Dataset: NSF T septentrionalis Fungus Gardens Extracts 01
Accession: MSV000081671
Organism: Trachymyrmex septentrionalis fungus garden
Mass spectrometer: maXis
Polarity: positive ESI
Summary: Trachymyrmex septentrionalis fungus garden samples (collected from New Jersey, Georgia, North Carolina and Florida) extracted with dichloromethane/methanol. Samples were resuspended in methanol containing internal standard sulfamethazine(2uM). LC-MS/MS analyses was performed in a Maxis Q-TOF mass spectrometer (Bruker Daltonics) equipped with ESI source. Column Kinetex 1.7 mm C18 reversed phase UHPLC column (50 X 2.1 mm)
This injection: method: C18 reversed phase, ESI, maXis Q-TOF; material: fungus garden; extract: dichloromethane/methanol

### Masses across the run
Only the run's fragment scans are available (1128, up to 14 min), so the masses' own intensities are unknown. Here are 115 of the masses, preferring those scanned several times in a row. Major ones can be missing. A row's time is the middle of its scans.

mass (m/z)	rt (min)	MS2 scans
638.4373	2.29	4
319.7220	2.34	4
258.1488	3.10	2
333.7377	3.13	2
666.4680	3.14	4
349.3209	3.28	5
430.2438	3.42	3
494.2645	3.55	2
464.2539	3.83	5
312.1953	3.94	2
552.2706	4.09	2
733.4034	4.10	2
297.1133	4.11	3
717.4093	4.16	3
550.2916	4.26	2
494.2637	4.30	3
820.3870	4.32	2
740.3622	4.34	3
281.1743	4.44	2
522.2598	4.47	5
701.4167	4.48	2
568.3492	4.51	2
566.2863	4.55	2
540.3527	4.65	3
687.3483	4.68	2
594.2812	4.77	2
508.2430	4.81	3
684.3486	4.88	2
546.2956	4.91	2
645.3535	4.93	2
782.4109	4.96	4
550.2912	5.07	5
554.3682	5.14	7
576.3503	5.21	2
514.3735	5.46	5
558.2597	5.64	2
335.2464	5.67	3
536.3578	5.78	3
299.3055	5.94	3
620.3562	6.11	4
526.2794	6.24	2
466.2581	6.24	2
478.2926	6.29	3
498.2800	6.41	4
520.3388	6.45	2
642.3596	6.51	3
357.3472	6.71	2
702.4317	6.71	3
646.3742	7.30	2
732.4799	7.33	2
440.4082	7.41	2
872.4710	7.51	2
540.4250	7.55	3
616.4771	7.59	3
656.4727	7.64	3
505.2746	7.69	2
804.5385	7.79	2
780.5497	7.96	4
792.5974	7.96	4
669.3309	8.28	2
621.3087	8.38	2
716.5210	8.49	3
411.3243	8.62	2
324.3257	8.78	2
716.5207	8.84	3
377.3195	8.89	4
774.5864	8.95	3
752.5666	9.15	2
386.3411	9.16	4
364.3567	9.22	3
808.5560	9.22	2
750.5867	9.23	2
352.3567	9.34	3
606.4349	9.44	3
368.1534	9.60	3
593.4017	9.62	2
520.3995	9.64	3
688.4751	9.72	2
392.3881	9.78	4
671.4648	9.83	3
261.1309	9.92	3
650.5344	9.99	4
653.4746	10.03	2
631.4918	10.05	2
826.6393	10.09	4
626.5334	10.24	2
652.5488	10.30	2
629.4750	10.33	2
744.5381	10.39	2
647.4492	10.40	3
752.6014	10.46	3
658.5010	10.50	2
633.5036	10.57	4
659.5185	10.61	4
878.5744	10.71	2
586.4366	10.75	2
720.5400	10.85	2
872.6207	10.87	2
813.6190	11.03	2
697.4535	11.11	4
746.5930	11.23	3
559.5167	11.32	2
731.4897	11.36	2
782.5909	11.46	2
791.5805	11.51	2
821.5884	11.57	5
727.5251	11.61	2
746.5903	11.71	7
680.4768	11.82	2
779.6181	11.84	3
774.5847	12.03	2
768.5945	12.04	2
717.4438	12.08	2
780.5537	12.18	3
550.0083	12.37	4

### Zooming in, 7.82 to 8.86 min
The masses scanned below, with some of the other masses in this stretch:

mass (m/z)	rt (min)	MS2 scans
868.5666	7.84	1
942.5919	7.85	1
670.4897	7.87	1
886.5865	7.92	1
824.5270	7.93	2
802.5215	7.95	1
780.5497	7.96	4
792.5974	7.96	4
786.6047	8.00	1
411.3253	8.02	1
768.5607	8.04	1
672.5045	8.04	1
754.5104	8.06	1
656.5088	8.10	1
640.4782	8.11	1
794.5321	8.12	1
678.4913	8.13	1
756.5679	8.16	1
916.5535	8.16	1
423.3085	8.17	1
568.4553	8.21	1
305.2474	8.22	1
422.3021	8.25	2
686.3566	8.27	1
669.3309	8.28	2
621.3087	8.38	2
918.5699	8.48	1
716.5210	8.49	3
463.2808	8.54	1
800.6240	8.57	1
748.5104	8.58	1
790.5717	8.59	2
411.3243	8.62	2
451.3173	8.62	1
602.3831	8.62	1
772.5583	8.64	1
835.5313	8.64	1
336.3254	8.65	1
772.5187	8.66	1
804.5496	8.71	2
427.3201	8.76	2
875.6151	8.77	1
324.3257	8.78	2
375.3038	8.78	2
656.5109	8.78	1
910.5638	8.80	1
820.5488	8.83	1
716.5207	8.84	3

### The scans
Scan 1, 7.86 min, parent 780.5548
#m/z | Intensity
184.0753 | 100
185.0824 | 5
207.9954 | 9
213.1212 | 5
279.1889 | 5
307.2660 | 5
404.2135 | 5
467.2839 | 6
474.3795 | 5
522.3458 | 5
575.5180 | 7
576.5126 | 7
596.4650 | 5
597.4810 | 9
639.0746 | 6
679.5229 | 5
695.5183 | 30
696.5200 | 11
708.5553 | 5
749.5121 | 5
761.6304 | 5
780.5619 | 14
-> Likely formula C44H78NO8P ([M+H]+, ion C44H79NO8P+). Class: Glycerophospholipids.
Peak formulas, by exact mass: 780.5619 C44H79NO8P+ precursor | 749.5121 C43H74O8P+ (CH5N lost) | 184.0753 C12H10NO+

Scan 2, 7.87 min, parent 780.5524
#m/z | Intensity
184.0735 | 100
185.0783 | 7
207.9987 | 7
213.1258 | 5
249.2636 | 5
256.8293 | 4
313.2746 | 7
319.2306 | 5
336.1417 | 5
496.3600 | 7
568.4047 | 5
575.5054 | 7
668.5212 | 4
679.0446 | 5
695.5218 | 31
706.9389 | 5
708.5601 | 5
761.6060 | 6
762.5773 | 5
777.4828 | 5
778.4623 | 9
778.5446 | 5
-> Fragments are those of a phosphatidylcholine. Mass fits PC 36:5, C44H78NO8P, as [M+H]+.
Peak formulas, by exact mass: 313.2746 C19H37O3+ | 213.1258 C8H22O4P+ | 184.0735 C5H15NO4P+

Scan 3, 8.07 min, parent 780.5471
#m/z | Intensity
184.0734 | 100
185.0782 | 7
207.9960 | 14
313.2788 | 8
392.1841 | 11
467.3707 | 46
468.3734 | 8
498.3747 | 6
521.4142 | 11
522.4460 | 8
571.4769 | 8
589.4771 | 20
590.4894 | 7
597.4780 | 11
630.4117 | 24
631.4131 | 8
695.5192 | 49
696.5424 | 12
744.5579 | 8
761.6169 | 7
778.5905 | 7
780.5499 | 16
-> Ion formula probably C42H80NNaO8P+. Another ion of the same compound would help confirm this.
Peak formulas, by exact mass: 780.5499 C42H80NNaO8P+ precursor | 590.4894 C33H69NO5P+ (C9H11NaO3 lost) | 589.4771 C35H66NaO5+ (C7H14NO3P lost)

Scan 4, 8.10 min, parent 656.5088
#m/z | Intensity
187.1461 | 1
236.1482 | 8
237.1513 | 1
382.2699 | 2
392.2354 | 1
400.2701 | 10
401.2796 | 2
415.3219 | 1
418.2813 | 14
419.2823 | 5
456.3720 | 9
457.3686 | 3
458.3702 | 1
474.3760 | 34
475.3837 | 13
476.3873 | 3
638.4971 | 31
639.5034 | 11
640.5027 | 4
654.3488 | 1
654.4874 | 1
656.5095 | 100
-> Ion formula probably C37H70NO8+.
Peak formulas, by exact mass: 656.5095 C37H70NO8+ precursor | 638.4971 C37H68NO7+ (H2O lost) | 418.2813 C21H40NO7+ | 400.2701 C21H38NO6+ | 236.1482 C10H22NO5+

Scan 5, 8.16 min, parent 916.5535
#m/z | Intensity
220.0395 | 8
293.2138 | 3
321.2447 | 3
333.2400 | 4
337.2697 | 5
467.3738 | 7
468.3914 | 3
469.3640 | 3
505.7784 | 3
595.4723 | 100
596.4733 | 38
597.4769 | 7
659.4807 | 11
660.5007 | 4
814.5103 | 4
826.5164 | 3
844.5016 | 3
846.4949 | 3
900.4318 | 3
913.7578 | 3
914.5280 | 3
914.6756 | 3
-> Ion formula probably C47H83NO14P+.
Peak formulas, by exact mass: 659.4807 C40H68O5P+ | 595.4723 C39H63O4+ | 467.3738 C28H51O5+

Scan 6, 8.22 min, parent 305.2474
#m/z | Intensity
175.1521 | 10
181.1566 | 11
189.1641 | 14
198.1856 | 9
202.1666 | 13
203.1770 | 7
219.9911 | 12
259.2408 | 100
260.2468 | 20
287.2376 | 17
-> Likely formula C20H32O2 ([M+H]+, ion C20H33O2+).
Chance of each structure for C20H32O2 [M+H]+: 8-Abietenic acid, CC(C)C1CCC2=C(CCC3C(C)(C(=O)O)CCCC23C)C1, p=0.26 | Dihydroisopimaric acid, CCC1(C)CCC2C(=CCC3C(C)(C(=O)O)CCCC23C)C1, p=0.09 | not listed, p=0.65
Peak formulas, by exact mass: 287.2376 C20H31O+ (H2O lost) | 259.2408 C19H31+ (CH2O2 lost) | 189.1641 C14H21+ (C6H12O2 lost)

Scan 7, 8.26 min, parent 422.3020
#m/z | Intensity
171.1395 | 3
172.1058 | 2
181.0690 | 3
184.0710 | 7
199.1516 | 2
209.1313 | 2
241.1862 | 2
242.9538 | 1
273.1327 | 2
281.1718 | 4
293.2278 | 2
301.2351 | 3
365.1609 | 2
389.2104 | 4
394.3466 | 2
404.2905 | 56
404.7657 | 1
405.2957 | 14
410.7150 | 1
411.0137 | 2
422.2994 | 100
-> Mass differences fit H2O to 404.2905. Formula candidates: C23H40N3O4+, score 0.19. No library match.

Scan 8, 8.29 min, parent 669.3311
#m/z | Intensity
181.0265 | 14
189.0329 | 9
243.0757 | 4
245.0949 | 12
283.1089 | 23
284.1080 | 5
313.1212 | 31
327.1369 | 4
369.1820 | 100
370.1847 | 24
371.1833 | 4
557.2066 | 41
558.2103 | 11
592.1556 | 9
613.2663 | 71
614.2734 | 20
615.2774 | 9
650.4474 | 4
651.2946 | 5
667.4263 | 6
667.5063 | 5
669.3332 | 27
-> Ion formula probably C34H55O9P2+. Another ion of the same compound would help confirm this.
Peak formulas, by exact mass: 669.3332 C34H55O9P2+ precursor | 614.2734 C30H48O9P2+• | 613.2663 C30H47O9P2+ (C4H8 lost) | 557.2066 C26H39O9P2+ (C8H16 lost) | 369.1820 C19H30O5P+ | 283.1089 C14H20O4P+ | 245.0949 C18H13O+ | 181.0265 C5H10O5P+

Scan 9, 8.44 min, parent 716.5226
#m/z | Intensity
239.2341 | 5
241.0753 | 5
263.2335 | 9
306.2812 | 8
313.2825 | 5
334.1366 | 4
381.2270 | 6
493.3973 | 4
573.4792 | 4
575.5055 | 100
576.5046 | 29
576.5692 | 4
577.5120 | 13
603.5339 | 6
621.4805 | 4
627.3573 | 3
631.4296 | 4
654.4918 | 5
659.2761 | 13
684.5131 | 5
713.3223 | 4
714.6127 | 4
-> phosphatidylethanolamine; PE 34:2; C39H74NO8P; [M+H]+.
Peak formulas, by exact mass: 631.4296 C34H64O8P+ (C5H11N lost) | 575.5055 C37H67O4+ (C2H8NO4P lost)

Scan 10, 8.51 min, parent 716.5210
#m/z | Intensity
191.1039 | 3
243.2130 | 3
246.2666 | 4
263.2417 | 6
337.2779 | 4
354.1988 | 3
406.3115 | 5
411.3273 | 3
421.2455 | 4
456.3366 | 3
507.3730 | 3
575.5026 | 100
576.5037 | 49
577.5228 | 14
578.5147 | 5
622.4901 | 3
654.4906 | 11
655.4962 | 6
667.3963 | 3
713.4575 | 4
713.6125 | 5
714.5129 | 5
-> Fragments are those of a phosphatidylethanolamine. Mass fits PE 34:2, C39H74NO8P, as [M+H]+.
Peak formulas, by exact mass: 578.5147 C36H68NO4+ (C3H7O4P lost) | 575.5026 C37H67O4+ (C2H8NO4P lost)

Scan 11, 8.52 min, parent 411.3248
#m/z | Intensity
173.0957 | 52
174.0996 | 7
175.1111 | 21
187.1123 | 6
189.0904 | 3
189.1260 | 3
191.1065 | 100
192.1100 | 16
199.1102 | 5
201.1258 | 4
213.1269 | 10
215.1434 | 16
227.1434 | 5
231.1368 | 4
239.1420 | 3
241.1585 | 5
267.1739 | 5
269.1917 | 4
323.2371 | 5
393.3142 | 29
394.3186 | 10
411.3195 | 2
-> The ion is C28H43O2+.
Peak formulas, by exact mass: 393.3142 C28H41O+ (H2O lost) | 323.2371 C23H31O+ (C5H12O lost) | 267.1739 C19H23O+ (C9H20O lost) | 241.1585 C17H21O+ (C11H22O lost) | 231.1368 C15H19O2+ (C13H24 lost) | 227.1434 C16H19O+ (C12H24O lost) | 215.1434 C15H19O+ (C13H24O lost) | 213.1269 C15H17O+ (C13H26O lost) | 191.1065 C12H15O2+ | 187.1123 C13H15O+ | 175.1111 C12H15O+ | 173.0957 C12H13O+

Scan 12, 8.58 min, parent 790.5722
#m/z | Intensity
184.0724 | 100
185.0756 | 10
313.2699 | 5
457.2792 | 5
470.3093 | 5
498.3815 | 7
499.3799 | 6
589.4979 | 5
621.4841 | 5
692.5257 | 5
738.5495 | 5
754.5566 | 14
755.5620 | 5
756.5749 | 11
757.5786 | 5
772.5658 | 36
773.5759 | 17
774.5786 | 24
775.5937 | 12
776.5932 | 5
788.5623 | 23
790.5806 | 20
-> Level 3: PC O-38:7 | C46H80NO7P | [M+H]+.
Peak formulas, by exact mass: 790.5806 C46H81NO7P+ precursor | 772.5658 C46H79NO6P+ (H2O lost) | 499.3799 C32H51O4+ | 184.0724 C5H15NO4P+

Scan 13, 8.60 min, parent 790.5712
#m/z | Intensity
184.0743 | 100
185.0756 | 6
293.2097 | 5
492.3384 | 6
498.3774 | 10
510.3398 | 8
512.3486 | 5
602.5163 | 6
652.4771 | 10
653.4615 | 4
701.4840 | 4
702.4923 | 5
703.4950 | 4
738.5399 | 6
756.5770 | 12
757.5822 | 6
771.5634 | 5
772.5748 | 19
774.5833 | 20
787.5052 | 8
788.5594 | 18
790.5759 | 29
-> ether phosphatidylcholine; PC O-38:7; C46H80NO7P; [M+H]+.
Peak formulas, by exact mass: 790.5759 C46H81NO7P+ precursor | 738.5399 C42H77NO7P+ (C4H4 lost) | 602.5163 C38H68NO4+ (C8H13O3P lost) | 512.3486 C28H51NO5P+ | 293.2097 C18H29O3+

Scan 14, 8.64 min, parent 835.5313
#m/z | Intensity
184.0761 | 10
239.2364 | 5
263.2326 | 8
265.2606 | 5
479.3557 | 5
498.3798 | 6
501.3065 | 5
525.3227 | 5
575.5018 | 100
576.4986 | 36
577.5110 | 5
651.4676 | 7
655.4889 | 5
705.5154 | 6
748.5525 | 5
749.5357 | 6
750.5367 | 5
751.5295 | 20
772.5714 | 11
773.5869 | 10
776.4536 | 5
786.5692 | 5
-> Likely formula C43H79O13P ([M+H]+, ion C43H80O13P+).
Peak formulas, by exact mass: 749.5357 C40H78O10P+ (C3H2O3 lost) | 655.4889 C34H72O9P+ (C9H8O4 lost) | 575.5018 C37H67O4+ | 501.3065 C26H45O9+ | 479.3557 C25H51O8+ | 239.2364 C16H31O+

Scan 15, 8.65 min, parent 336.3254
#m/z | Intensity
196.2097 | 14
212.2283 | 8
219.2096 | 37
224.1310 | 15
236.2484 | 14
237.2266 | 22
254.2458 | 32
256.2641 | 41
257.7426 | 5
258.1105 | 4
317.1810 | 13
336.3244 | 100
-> The ion is C22H42NO+. A better scan would help confirm this.

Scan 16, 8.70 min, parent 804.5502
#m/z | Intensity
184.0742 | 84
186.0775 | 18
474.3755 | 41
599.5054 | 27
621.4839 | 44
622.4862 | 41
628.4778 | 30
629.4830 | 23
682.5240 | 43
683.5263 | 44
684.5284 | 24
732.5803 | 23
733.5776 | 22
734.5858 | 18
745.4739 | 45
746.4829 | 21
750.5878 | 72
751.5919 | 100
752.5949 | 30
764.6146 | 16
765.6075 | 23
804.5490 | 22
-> Ion formula probably C44H80NNaO8P+.

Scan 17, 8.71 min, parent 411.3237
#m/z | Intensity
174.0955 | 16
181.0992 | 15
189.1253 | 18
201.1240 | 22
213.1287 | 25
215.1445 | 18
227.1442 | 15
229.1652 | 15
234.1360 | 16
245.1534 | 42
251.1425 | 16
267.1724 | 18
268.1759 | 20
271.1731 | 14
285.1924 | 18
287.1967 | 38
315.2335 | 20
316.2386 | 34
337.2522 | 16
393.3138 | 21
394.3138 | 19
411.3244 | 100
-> Ion formula probably C28H43O2+. A better scan would help confirm this. Some main peaks are unassigned, so the spectrum may be mixed.

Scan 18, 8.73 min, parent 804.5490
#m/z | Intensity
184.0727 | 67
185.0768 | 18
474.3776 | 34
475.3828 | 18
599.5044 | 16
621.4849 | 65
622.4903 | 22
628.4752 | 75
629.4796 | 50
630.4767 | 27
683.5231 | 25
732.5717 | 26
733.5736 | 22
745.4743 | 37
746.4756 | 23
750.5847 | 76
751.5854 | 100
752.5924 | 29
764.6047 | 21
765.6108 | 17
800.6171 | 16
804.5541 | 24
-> Ion formula probably C44H80NNaO8P+.

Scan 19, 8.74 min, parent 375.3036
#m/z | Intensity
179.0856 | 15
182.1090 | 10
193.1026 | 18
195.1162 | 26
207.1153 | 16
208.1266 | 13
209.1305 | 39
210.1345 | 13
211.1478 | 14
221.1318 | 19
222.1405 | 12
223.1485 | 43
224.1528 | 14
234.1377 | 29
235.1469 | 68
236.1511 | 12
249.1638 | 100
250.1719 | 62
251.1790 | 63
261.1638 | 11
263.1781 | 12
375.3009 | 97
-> Formula candidates: C28H39+, score 0.59; C20H43N2O2S+, score 0.09. Assuming C28H39+: fragments: 263.1781 C20H23+, 261.1638 C20H21+, 251.1790 C19H23+, 249.1638 C19H21+, 235.1469 C18H19+, 223.1485 C17H19+, 221.1318 C17H17+, 211.1478 C16H19+, 195.1162 C15H15+, 179.0856 C14H11+. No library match.

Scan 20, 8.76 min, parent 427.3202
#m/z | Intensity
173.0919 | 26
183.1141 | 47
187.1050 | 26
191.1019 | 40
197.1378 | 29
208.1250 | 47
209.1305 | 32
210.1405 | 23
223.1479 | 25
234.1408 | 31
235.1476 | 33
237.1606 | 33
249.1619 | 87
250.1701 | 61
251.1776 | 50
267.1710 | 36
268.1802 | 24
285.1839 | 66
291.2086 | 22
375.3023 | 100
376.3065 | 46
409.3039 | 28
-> The ion is C28H43O3+.

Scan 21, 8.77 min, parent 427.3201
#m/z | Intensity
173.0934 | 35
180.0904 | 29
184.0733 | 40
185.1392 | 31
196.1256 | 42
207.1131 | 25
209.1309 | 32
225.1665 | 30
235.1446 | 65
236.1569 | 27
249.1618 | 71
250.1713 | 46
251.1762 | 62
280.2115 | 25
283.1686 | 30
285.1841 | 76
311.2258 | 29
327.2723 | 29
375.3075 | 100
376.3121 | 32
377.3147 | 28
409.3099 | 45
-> Mass differences fit H2O to 409.3099. Formula: undetermined. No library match.

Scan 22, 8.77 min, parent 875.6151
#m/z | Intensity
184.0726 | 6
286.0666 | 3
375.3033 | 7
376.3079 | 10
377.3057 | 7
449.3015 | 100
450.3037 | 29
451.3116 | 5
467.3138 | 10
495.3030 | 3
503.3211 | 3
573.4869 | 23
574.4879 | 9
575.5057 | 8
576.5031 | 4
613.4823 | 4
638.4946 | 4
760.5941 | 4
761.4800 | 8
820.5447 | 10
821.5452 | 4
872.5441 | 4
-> Ion formula probably C56H84NaO6+. A better scan would help confirm this.
Peak formulas, by exact mass: 575.5057 C37H67O4+ | 449.3015 C28H42NaO3+ | 377.3057 C24H41O3+

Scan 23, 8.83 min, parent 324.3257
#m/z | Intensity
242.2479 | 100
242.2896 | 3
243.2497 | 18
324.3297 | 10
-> Likely formula C21H41NO ([M+H]+, ion C21H42NO+).
Chance of each structure for C21H41NO [M+H]+: CCCCCCCCCCCCCCC(=O)NC1CCCCC1 (in silico), p=0.10 | not listed, p=0.90
Peak formulas, by exact mass: 324.3297 C21H42NO+ precursor | 242.2479 C15H32NO+ (C6H10 lost)

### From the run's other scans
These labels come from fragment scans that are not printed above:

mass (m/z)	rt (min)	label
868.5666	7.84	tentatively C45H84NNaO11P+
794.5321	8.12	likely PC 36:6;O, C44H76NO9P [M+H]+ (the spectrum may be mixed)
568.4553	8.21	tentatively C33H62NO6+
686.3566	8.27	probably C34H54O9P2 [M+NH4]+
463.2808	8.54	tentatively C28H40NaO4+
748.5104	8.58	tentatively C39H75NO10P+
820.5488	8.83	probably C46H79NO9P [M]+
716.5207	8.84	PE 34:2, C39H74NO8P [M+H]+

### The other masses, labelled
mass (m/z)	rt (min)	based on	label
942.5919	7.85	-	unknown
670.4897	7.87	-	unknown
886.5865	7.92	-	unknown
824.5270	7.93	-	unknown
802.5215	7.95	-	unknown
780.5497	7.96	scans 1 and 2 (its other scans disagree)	PC 36:5, C44H78NO8P [M+H]+
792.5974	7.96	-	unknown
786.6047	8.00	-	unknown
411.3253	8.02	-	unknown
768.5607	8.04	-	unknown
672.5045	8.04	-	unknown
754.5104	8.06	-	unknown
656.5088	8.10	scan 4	tentatively C37H70NO8+
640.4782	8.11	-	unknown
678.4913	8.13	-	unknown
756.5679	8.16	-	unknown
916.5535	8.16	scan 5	tentatively C47H83NO14P+
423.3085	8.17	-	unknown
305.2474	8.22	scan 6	probably C20H32O2 [M+H]+
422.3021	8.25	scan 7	unknown
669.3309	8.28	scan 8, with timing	probably [M+H]+ of the molecule that gives 686.3566 (C34H54O9P2)
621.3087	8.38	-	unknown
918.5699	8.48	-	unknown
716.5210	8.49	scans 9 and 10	PE 34:2, C39H74NO8P [M+H]+
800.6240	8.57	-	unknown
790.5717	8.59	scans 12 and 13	PC O-38:7, C46H80NO7P [M+H]+
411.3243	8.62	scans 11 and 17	C28H43O2+
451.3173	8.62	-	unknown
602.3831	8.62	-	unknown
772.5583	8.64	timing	probably [M+H-H2O]+ of the molecule that gives 790.5717 (PC O-38:7)
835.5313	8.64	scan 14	probably C43H79O13P [M+H]+
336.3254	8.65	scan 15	probably C22H42NO+
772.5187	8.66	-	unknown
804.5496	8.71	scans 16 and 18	tentatively C44H80NNaO8P+
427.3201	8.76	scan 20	probably C28H43O3+
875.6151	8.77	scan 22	tentatively C56H84NaO6+
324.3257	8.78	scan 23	probably C21H41NO [M+H]+
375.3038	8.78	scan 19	unknown
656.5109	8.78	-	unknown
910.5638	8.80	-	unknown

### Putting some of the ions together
- At 8.27 min, 2 masses probably come from one molecule, C34H54O9P2: 686.3566 [M+NH4]+ and 669.3309 [M+H]+.
- At 8.59 min, 2 masses probably come from one molecule, PC O-38:7 (C46H80NO7P): 790.5717 [M+H]+ and 772.5583 [M+H-H2O]+.